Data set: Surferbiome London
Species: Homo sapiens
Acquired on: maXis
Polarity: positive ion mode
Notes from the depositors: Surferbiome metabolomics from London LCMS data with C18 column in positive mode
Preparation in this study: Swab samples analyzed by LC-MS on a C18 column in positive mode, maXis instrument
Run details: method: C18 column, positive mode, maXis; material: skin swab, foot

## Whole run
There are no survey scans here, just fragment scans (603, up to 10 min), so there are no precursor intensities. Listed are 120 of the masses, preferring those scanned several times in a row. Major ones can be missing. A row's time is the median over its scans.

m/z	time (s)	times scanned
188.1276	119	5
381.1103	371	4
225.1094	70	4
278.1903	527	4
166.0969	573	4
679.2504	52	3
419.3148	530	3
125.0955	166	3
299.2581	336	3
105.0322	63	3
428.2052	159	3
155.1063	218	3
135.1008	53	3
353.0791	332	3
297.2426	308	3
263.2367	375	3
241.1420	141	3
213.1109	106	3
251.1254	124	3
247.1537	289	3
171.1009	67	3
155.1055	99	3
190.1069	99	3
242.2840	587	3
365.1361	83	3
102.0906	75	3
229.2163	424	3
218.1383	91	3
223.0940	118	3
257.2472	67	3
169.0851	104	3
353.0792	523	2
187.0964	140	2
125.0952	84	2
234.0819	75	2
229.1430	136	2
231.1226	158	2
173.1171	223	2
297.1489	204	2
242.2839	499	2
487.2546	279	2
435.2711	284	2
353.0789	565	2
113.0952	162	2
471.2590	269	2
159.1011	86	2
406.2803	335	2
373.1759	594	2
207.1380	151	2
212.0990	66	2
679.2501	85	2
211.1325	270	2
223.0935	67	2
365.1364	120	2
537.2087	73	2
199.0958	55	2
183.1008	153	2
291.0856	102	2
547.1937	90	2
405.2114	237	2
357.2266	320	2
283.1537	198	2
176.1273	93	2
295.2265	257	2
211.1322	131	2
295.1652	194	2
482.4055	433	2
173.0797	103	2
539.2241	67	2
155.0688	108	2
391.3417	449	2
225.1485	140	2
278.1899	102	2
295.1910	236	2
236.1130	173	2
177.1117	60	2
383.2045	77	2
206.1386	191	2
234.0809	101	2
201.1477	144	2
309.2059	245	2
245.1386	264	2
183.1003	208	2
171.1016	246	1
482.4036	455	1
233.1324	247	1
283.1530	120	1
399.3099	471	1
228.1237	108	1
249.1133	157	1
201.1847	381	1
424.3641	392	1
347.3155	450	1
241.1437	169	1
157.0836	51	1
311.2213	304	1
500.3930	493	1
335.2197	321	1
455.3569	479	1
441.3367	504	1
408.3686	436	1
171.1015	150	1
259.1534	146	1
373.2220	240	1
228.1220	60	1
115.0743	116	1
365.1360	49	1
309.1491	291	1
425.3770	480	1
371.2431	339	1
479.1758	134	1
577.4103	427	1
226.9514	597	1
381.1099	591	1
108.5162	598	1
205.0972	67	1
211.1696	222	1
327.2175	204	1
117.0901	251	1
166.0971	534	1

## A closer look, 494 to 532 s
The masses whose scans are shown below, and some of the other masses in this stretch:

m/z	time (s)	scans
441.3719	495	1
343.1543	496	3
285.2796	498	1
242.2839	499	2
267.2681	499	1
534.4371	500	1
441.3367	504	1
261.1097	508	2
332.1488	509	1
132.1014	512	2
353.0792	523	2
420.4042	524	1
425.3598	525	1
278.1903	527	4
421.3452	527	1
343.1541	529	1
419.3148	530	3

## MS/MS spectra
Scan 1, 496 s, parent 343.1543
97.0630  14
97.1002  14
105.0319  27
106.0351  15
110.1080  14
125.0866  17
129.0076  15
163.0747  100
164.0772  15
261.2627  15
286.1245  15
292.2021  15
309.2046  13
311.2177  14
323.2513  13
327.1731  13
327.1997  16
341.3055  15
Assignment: Tentatively Di(propylene glycol) dibenzoate, CC(COCC(C)OC(=O)c1ccccc1)OC(=O)c1ccccc1 or a related isomer (C20H22O5, [M+H]+). Much of the strong signal is not assigned to this ion.

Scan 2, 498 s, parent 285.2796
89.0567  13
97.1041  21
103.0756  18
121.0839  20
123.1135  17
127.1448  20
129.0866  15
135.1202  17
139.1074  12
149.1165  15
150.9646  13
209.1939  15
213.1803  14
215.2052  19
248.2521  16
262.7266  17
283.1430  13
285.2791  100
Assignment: Ion formula probably C18H37O2+. Much of the strong signal is not assigned to this ion.

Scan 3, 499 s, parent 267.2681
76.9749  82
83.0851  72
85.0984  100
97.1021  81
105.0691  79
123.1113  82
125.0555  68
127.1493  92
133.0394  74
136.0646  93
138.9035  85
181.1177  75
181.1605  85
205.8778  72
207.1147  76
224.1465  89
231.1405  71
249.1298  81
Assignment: Ion formula probably C18H35O+. Much of the strong signal is not assigned to this ion.

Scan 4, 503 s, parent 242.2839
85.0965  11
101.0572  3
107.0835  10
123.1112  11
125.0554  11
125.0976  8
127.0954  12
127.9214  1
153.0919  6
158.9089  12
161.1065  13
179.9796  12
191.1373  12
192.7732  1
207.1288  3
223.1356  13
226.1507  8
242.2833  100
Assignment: Ion formula probably C16H36N+. A better scan would help confirm this. Much of the strong signal is not assigned to this ion.

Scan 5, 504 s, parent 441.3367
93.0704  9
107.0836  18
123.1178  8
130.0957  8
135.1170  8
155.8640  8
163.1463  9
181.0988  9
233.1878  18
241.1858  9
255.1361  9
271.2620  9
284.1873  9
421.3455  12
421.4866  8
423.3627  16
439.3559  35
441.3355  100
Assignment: Ion formula probably C29H45O3+. A better scan would help confirm this.

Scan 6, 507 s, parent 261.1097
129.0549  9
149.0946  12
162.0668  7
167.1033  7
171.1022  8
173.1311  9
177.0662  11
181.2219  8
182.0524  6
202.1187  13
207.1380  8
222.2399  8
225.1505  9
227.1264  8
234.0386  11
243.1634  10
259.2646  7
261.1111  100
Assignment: By mass alone: 173.1311 C13H17+, 129.0549 C6H9O3+. No formula scored well. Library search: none.

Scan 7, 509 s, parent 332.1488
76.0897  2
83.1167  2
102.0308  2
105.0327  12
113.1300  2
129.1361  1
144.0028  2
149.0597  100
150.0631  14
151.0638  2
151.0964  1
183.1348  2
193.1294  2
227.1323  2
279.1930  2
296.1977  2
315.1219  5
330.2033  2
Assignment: Ion formula probably C18H22NO5+. Another ion of the same compound would help confirm this.
Peak assignments:
- 105.0327 C7H5O+
- 149.0597 C9H9O2+
- 315.1219 C18H19O5+ loss of NH3

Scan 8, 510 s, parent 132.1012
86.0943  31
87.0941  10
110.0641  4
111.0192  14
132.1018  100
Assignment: Ion formula probably C6H14NO2+. A better scan would help confirm this.

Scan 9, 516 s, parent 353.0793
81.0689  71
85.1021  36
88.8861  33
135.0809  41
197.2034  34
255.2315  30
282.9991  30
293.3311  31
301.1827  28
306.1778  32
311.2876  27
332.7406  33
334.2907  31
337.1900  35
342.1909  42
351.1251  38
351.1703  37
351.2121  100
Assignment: By mass alone: 135.0809 C9H11O+, 81.0689 C6H9+. No formula scored well. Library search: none.

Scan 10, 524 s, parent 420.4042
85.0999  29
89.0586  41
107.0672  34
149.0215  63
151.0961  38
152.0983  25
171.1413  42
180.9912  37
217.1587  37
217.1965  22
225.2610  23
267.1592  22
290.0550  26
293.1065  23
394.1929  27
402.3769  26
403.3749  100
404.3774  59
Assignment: Ion formula probably C24H54NO4+. Much of the strong signal is not assigned to this ion.

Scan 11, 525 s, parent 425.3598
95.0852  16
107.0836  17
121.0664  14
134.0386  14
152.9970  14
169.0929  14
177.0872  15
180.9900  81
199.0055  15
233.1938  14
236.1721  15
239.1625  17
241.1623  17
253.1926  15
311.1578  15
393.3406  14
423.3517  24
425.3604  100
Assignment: Ion formula probably C24H50NaO4+. Another ion of the same compound would help confirm this. Much of the strong signal is not assigned to this ion.

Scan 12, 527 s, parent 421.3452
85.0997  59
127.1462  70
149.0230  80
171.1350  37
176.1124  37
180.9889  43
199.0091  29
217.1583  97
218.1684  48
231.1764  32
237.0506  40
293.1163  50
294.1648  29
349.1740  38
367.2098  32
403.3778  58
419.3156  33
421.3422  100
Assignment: No formula scored well. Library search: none.

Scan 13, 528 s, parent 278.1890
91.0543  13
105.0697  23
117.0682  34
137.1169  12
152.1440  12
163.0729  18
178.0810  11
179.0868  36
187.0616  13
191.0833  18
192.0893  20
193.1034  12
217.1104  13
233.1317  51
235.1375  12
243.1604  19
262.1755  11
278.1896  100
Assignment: Ion formula probably C20H24N+.

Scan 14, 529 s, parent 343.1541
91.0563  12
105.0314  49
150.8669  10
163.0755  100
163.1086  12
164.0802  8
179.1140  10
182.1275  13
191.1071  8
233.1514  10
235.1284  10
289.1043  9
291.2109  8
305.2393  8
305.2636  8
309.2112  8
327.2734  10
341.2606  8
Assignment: Likely Di(propylene glycol) dibenzoate, CC(COCC(C)OC(=O)c1ccccc1)OC(=O)c1ccccc1 or a close isomer (C20H22O5, [M+H]+).

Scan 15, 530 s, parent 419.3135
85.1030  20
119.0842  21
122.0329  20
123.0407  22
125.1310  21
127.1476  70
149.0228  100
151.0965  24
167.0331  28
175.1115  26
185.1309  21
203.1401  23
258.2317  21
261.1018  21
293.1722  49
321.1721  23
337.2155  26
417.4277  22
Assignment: Ion formula probably C26H43O4+. A better scan would help confirm this.

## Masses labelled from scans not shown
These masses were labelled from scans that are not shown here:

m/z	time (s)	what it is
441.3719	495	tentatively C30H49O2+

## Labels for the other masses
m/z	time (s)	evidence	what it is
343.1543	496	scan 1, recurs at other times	tentatively Di(propylene glycol) dibenzoate or an isomer, C20H22O5 [M+H]+ (the spectrum may be mixed), usually a lab contaminant (perhaps background, or a peak's tail)
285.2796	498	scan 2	tentatively C18H37O2+ (the spectrum may be mixed)
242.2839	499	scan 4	tentatively C16H36N+ (the spectrum may be mixed)
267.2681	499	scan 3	tentatively C18H35O+ (the spectrum may be mixed)
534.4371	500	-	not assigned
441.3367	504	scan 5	tentatively C29H45O3+
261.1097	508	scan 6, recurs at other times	not assigned (perhaps background, or a peak's tail)
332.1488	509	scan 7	tentatively C18H22NO5+
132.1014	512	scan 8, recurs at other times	tentatively C6H14NO2+ (perhaps background, or a peak's tail)
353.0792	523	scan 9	not assigned
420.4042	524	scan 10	tentatively C24H54NO4+ (the spectrum may be mixed)
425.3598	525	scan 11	tentatively C24H50NaO4+ (the spectrum may be mixed)
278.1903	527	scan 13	tentatively C20H24N+
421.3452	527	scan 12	not assigned
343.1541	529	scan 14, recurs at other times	likely Di(propylene glycol) dibenzoate or an isomer, C20H22O5 [M+H]+, usually a lab contaminant (perhaps background, or a peak's tail)
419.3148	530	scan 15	tentatively C26H43O4+